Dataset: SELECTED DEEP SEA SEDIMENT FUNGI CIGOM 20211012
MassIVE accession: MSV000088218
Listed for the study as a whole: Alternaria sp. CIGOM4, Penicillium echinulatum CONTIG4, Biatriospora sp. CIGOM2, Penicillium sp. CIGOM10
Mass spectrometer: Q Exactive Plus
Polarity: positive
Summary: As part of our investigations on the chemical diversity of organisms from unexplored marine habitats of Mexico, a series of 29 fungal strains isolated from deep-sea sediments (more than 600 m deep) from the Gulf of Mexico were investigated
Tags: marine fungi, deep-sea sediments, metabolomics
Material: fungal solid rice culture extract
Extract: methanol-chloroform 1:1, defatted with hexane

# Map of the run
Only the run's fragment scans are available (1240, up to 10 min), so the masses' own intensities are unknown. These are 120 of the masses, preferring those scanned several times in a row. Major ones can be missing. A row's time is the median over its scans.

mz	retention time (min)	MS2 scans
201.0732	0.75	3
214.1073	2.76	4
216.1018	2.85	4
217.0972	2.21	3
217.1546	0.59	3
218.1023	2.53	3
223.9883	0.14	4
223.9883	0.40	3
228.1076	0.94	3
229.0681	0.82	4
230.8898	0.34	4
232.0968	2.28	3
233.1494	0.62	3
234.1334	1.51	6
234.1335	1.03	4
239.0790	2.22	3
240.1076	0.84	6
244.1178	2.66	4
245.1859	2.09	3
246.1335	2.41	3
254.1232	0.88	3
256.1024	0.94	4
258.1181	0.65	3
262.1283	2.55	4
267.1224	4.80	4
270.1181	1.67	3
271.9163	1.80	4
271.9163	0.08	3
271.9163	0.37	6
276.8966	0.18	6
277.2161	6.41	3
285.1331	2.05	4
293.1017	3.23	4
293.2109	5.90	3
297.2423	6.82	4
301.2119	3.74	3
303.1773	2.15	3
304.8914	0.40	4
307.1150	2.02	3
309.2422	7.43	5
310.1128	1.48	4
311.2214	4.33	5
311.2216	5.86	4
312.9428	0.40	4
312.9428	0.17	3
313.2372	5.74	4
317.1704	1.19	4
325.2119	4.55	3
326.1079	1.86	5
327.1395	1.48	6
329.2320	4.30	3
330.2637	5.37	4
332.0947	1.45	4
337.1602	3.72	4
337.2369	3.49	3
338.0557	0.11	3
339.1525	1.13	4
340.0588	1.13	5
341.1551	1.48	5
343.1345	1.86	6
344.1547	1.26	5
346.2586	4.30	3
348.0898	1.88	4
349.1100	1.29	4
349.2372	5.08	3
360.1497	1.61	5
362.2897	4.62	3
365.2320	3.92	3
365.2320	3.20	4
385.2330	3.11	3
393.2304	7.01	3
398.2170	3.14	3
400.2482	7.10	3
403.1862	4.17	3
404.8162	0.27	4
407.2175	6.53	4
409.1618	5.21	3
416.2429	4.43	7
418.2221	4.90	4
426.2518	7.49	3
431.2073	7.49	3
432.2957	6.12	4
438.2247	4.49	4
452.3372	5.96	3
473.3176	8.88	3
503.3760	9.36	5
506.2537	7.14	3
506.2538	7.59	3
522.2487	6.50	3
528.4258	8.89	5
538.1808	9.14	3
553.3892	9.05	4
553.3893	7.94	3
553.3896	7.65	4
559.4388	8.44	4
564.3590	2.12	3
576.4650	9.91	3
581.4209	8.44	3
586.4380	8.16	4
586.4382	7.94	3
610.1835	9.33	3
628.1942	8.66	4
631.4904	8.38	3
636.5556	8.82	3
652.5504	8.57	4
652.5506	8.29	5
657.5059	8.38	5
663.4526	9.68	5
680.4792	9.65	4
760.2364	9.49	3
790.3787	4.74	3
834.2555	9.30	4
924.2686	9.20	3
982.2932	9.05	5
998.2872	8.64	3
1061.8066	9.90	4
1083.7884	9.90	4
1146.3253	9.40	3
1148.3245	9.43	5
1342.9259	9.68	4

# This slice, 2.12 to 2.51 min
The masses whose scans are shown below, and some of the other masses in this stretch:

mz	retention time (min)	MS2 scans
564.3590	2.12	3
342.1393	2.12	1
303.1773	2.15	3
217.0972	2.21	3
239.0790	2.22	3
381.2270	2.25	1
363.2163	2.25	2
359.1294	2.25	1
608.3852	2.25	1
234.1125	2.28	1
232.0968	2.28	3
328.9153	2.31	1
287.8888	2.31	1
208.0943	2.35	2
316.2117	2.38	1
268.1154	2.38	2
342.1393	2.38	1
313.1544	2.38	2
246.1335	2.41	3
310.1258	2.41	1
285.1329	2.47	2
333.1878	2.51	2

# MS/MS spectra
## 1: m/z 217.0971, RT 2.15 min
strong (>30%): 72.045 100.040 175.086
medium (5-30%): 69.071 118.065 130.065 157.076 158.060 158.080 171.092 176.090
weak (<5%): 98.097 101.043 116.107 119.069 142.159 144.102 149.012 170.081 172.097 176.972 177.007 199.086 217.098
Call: Tentatively N-Acetyl-beta-oxotryptamine, CC(=O)NCC(=O)c1c[nH]c2ccccc12 (C12H12N2O2, [M+H]+). Class: Indoles and derivatives.
Assigned peaks: 69.071 C5H9+; 72.045 C3H6NO+; 100.040 C4H6NO2+; 118.065 C8H8N+ (C4H5NO2 lost); 130.065 C9H8N+ (C3H5NO2 lost); 157.076 C10H9N2+ (C2H4O2 lost); 158.060 C10H8NO+ (C2H5NO lost); 171.092 C11H11N2+ (CH2O2 lost); 175.086 C10H11N2O+ (C2H2O lost); 217.098 C12H13N2O2+ (precursor)
Chance of each structure for C12H12N2O2 [M+H]+: N-Acetyl-beta-oxotryptamine, CC(=O)NCC(=O)c1c[nH]c2ccccc12: 56%; something else: 44%

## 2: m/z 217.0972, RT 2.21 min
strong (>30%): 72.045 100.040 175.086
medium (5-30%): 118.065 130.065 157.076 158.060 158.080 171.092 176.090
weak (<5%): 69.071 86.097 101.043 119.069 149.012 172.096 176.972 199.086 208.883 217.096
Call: [M+H]+ of C12H12N2O2, probably N-Acetyl-beta-oxotryptamine, CC(=O)NCC(=O)c1c[nH]c2ccccc12.
Assigned peaks: 72.045 C3H6NO+; 100.040 C4H6NO2+ from *C(=O)CNC(C)=O; 118.065 C8H8N+ from *c1c[nH]c2ccccc12; 130.065 C9H8N+ indolylmethyl (quinolinium); 157.076 C10H9N2+ (C2H4O2 lost); 158.060 C10H8NO+ from *CC(=O)c1c[nH]c2ccccc12; 171.092 C11H11N2+ (CH2O2 lost); 175.086 C10H11N2O+ (C2H2O lost); 217.096 C12H13N2O2+ (precursor)
Chance of each structure for C12H12N2O2 [M+H]+: N-Acetyl-beta-oxotryptamine, CC(=O)NCC(=O)c1c[nH]c2ccccc12: 72%; something else: 28%

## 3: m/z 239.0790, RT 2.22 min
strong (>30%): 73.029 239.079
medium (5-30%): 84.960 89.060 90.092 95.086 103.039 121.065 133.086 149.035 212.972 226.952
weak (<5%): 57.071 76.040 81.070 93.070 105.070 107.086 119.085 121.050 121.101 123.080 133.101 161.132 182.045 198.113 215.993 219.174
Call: Comes out with scan 2, and the two masses fit one molecule, C12H12N2O2, as [M+H]+ there and [M+Na]+ here. Tentatively N-Acetyl-beta-oxotryptamine, CC(=O)NCC(=O)c1c[nH]c2ccccc12 (C12H12N2O2, [M+Na]+). Class: Indoles and derivatives. This ion alone may not settle the call.
Assigned peaks: 57.071 C4H9+; 73.029 C3H5O2+; 76.040 C2H6NO2+; 81.070 C6H9+; 93.070 C7H9+; 105.070 C8H9+; 107.086 C8H11+; 119.085 C9H11+; 121.065 C8H9O+; 123.080 C8H11O+; 149.035 C7H5N2O2+ (C5H7Na lost); 182.045 C9H7N2NaO+•; 239.079 C12H12N2NaO2+ (precursor)

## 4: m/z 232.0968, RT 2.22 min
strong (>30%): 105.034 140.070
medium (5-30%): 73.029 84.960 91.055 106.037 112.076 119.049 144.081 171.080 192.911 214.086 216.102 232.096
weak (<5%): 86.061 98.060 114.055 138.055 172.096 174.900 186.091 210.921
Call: Composition C13H14NO3+; not identified further.
Assigned peaks: 73.029 C3H5O2+; 91.055 C7H7+; 105.034 C7H5O+; 112.076 C6H10NO+; 114.055 C5H8NO2+; 119.049 C8H7O+; 138.055 C7H8NO2+ (C6H6O lost); 140.070 C7H10NO2+ (C6H4O lost); 144.081 C10H10N+ (C3H4O3 lost); 171.080 C12H11O+ (CH3NO2 lost); 214.086 C13H12NO2+ (H2O lost); 232.096 C13H14NO3+ (precursor)

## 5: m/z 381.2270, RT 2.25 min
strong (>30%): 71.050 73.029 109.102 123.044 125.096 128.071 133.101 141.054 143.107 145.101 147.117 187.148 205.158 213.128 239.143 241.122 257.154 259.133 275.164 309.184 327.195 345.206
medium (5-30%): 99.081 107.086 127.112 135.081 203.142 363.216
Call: C21H33O6+; most likely C21H32O6 as [M+H]+. No structure assigned.
Assigned peaks: 71.050 C4H7O+; 73.029 C3H5O2+; 99.081 C6H11O+; 107.086 C8H11+; 109.102 C8H13+; 123.044 C7H7O2+; 125.096 C8H13O+; 127.112 C8H15O+; 133.101 C10H13+; 135.081 C9H11O+; 141.054 C7H9O3+; 143.107 C8H15O2+; 145.101 C11H13+; 147.117 C11H15+; 187.148 C14H19+; 205.158 C14H21O+

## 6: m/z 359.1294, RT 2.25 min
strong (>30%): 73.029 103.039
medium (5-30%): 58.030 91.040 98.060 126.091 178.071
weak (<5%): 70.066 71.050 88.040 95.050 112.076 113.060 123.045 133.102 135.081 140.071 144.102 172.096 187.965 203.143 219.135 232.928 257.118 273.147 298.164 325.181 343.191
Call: Small ions: 126.091 C7H12NO+, 103.039 C4H7O3+, 98.060 C5H8NO+, 91.040 C3H7O3+.

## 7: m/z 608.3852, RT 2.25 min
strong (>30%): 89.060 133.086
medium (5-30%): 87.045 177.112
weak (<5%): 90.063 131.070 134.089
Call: Level 3: C26H54O14 | [M+NH4]+ | HO-PEG13-OH or isomer | C(COCCOCCOCCOCCO)OCCOCCOCCOCCOCCOCCOCCOCCO.
Assigned peaks: 87.045 C4H7O2+; 89.060 C4H9O2+; 133.086 C6H13O3+; 177.112 C8H17O4+

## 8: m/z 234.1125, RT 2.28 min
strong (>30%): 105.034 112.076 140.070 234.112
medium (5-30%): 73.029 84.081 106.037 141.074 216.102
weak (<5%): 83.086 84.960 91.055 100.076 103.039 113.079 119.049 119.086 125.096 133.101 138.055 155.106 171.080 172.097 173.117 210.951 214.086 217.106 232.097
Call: C13H16NO3+; most likely C13H15NO3 as [M+H]+. No structure assigned.
Assigned peaks: 73.029 C3H5O2+; 84.081 C5H10N+; 105.034 C7H5O+; 112.076 C6H10NO+; 138.055 C7H8NO2+ (C6H8O lost); 140.070 C7H10NO2+ (C6H6O lost); 216.102 C13H14NO2+ (H2O lost); 234.112 C13H16NO3+ (precursor)

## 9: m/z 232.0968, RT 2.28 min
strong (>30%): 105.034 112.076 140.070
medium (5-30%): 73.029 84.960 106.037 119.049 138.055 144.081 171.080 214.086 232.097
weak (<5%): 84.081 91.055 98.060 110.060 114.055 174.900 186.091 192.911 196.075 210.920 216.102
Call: Composition C13H14NO3+; not identified further.
Assigned peaks: 73.029 C3H5O2+; 91.055 C7H7+; 105.034 C7H5O+; 112.076 C6H10NO+; 114.055 C5H8NO2+; 119.049 C8H7O+; 138.055 C7H8NO2+ (C6H6O lost); 140.070 C7H10NO2+ (C6H4O lost); 144.081 C10H10N+ (C3H4O3 lost); 171.080 C12H11O+ (CH3NO2 lost); 214.086 C13H12NO2+ (H2O lost); 232.097 C13H14NO3+ (precursor)

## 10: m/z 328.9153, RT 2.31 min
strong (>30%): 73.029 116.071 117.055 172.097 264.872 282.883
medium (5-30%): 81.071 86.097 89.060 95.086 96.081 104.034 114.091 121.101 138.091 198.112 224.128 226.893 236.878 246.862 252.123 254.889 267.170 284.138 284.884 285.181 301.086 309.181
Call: Likely inorganic or metal-containing ion. This scan alone may not settle the call.

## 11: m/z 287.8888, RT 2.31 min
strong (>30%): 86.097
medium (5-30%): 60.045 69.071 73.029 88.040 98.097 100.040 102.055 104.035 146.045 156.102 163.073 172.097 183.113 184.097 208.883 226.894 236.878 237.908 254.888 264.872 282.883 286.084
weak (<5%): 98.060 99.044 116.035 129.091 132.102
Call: Small ions: 86.097 C5H12N+. Often a marker: 86.097 (leucine or isoleucine immonium); isomers are possible.

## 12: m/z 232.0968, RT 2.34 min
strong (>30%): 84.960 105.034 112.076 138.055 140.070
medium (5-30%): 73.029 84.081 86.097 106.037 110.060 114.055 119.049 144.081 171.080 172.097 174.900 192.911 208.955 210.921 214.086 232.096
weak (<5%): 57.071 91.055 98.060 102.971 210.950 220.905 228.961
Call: Composition C13H14NO3+; not identified further.
Assigned peaks: 73.029 C3H5O2+; 84.081 C5H10N+; 91.055 C7H7+; 105.034 C7H5O+; 110.060 C6H8NO+; 112.076 C6H10NO+; 114.055 C5H8NO2+; 119.049 C8H7O+; 138.055 C7H8NO2+ (C6H6O lost); 140.070 C7H10NO2+ (C6H4O lost); 144.081 C10H10N+ (C3H4O3 lost); 171.080 C12H11O+ (CH3NO2 lost); 214.086 C13H12NO2+ (H2O lost); 232.096 C13H14NO3+ (precursor)

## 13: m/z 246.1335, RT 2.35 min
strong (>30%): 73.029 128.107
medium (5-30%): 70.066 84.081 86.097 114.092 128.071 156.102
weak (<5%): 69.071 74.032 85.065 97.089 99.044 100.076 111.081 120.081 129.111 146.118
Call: C11H20NO5+; most likely C11H19NO5 as [M+H]+. No structure assigned.
Assigned peaks: 70.066 C4H8N+; 73.029 C3H5O2+; 84.081 C5H10N+; 86.097 C5H12N+; 114.092 C6H12NO+; 120.081 C8H10N+; 128.071 C6H10NO2+; 128.107 C7H14NO+; 156.102 C8H14NO2+ (C3H6O3 lost)

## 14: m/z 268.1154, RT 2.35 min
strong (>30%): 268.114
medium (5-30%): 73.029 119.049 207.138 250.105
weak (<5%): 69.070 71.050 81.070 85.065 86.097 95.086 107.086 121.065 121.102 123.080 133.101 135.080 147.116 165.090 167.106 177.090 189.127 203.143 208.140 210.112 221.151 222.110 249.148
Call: Elutes with scan 13, and together they fit one molecule, C11H19NO5, as [M+H]+ there and [M+Na]+ here. Without that clue: Neutral losses: H2O to 250.105, CH2O2 to 222.110. Small ions: 107.086 C8H11+, 95.086 C7H11+, 86.097 C5H12N+, 85.065 C5H9O+, 81.070 C6H9+, 69.070 C5H9+. Often a marker: 86.097 (leucine or isoleucine immonium); isomers are possible.

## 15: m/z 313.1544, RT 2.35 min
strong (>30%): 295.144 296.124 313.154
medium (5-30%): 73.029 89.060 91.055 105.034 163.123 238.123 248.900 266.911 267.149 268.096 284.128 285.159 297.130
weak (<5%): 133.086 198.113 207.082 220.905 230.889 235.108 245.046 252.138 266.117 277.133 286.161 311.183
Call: C18H21N2O3+; most likely C18H20N2O3 as [M+H]+. No structure assigned.

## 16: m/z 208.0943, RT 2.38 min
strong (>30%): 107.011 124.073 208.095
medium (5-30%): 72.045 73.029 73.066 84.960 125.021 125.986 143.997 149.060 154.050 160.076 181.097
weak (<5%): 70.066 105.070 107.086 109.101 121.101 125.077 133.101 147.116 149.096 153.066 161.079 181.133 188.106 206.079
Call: C9H15NNaO3+; most likely C9H15NO3 as [M+Na]+. No structure assigned.
Assigned peaks: 70.066 C4H8N+; 72.045 C3H6NO+; 73.029 C3H5O2+; 73.066 C4H9O+; 107.011 C4H4NaO2+; 124.073 C5H11NNaO+ (C4H4O2 lost); 125.021 C4H6NaO3+ (C5H9N lost); 149.060 C9H9O2+; 208.095 C9H15NNaO3+ (precursor)

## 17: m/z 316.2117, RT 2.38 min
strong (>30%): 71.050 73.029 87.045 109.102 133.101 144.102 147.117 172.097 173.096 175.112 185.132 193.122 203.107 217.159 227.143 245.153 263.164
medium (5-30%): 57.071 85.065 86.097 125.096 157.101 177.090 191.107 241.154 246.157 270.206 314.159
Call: Composition C16H30NO5+; not identified further.
Assigned peaks: 57.071 C4H9+; 71.050 C4H7O+; 73.029 C3H5O2+; 85.065 C5H9O+; 87.045 C4H7O2+; 109.102 C8H13+; 125.096 C8H13O+; 133.101 C10H13+; 147.117 C11H15+; 157.101 C12H13+; 172.097 C8H14NO3+; 173.096 C12H13O+; 185.132 C14H17+; 203.107 C13H15O2+; 217.159 C15H21O+; 227.143 C16H19O+; 245.153 C16H21O2+; 263.164 C16H23O3+ (2 H2O + NH3 lost)

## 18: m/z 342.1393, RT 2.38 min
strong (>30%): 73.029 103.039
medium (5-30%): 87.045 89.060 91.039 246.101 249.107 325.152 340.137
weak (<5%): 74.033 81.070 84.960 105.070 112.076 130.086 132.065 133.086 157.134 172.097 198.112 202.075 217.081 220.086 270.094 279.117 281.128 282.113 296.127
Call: Tentative composition C12H24NO10+. The call may need more than this one scan.
Assigned peaks: 73.029 C3H5O2+; 87.045 C4H7O2+; 89.060 C4H9O2+; 91.039 C3H7O3+; 103.039 C4H7O3+

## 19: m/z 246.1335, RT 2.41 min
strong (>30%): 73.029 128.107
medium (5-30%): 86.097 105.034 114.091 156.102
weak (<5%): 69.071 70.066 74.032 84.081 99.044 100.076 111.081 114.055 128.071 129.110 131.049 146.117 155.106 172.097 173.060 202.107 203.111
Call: C11H20NO5+; most likely C11H19NO5 as [M+H]+. No structure assigned.
Assigned peaks: 73.029 C3H5O2+; 84.081 C5H10N+; 86.097 C5H12N+; 105.034 C7H5O+; 114.091 C6H12NO+; 128.107 C7H14NO+; 156.102 C8H14NO2+ (C3H6O3 lost)

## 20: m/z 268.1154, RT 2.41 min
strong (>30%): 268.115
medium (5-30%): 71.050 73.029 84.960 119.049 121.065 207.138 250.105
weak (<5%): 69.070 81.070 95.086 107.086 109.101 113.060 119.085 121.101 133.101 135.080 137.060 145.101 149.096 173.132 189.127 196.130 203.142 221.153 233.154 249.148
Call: Comes out with scan 13, and together they fit one molecule, C11H19NO5, as [M+H]+ there and [M+Na]+ here. So this ion is probably C11H19NNaO5+.
Assigned peaks: 69.070 C5H9+; 71.050 C4H7O+; 73.029 C3H5O2+; 81.070 C6H9+; 95.086 C7H11+; 107.086 C8H11+; 109.101 C8H13+; 113.060 C6H9O2+; 119.049 C8H7O+; 119.085 C9H11+; 121.065 C8H9O+; 121.101 C9H13+; 133.101 C10H13+; 135.080 C9H11O+; 137.060 C8H9O2+; 145.101 C11H13+; 149.096 C10H13O+; 196.130 C9H19NNaO2+ (C2O3 lost); 250.105 C11H17NNaO4+ (H2O lost); 268.115 C11H19NNaO5+ (precursor)

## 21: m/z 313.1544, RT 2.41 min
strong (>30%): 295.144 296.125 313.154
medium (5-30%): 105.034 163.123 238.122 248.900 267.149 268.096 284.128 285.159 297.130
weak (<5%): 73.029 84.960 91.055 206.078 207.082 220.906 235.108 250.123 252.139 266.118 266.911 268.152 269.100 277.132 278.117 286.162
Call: C18H21N2O3+; most likely C18H20N2O3 as [M+H]+. No structure assigned.

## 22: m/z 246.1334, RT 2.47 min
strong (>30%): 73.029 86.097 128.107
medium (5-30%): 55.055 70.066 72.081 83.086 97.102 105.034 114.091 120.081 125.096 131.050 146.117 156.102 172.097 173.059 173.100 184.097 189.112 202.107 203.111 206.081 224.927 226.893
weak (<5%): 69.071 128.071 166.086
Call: C11H20NO5+; most likely C11H19NO5 as [M+H]+. No structure assigned.
Assigned peaks: 55.055 C4H7+; 69.071 C5H9+; 70.066 C4H8N+; 72.081 C4H10N+; 73.029 C3H5O2+; 83.086 C6H11+; 86.097 C5H12N+; 97.102 C7H13+; 105.034 C7H5O+; 114.091 C6H12NO+; 120.081 C8H10N+; 125.096 C8H13O+; 128.071 C6H10NO2+; 128.107 C7H14NO+; 131.050 C9H7O+; 146.117 C7H16NO2+; 156.102 C8H14NO2+ (C3H6O3 lost); 166.086 C9H12NO2+; 172.097 C8H14NO3+ (C3H6O2 lost); 184.097 C9H14NO3+ (C2H6O2 lost); 189.112 C9H17O4+ (C2H3NO lost)

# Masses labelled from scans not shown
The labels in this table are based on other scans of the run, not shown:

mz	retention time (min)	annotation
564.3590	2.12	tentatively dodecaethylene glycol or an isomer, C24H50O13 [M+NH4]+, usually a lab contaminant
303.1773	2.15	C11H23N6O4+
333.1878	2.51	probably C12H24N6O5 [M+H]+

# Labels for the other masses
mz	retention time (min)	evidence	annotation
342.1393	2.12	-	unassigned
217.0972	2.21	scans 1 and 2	likely N-Acetyl-beta-oxotryptamine, C12H12N2O2 [M+H]+
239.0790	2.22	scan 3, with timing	probably [M+Na]+ of the molecule that gives 217.0972 (likely N-Acetyl-beta-oxotryptamine)
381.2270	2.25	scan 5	probably C21H32O6 [M+H]+
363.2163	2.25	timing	probably [M+H-H2O]+ of the molecule that gives 381.2270 (C21H32O6)
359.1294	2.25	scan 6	unassigned
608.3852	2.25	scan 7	tentatively HO-PEG13-OH or an isomer, C26H54O14 [M+NH4]+, usually a lab contaminant
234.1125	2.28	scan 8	probably C13H15NO3 [M+H]+
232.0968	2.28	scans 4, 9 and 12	C13H14NO3+
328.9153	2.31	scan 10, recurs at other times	probably an inorganic or metal-containing ion (perhaps background, or a peak's tail)
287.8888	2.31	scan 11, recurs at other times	unassigned (perhaps background, or a peak's tail)
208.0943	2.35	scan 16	probably C9H15NO3 [M+Na]+
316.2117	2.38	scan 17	C16H30NO5+
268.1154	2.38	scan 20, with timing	probably [M+Na]+ of the molecule that gives 246.1335 (C11H19NO5)
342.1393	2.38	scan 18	tentatively C12H24NO10+
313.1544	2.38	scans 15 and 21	probably C18H20N2O3 [M+H]+
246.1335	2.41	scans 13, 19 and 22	probably C11H19NO5 [M+H]+
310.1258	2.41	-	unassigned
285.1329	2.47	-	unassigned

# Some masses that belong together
- At 2.21 min, 2 masses probably come from one molecule, likely N-Acetyl-beta-oxotryptamine (C12H12N2O2): 217.0972 [M+H]+ and 239.0790 [M+Na]+.
- At 2.25 min, 2 masses probably come from one molecule, C21H32O6: 381.2270 [M+H]+ and 363.2163 [M+H-H2O]+.
- At 2.41 min, 2 masses probably come from one molecule, C11H19NO5: 246.1335 [M+H]+ and 268.1154 [M+Na]+.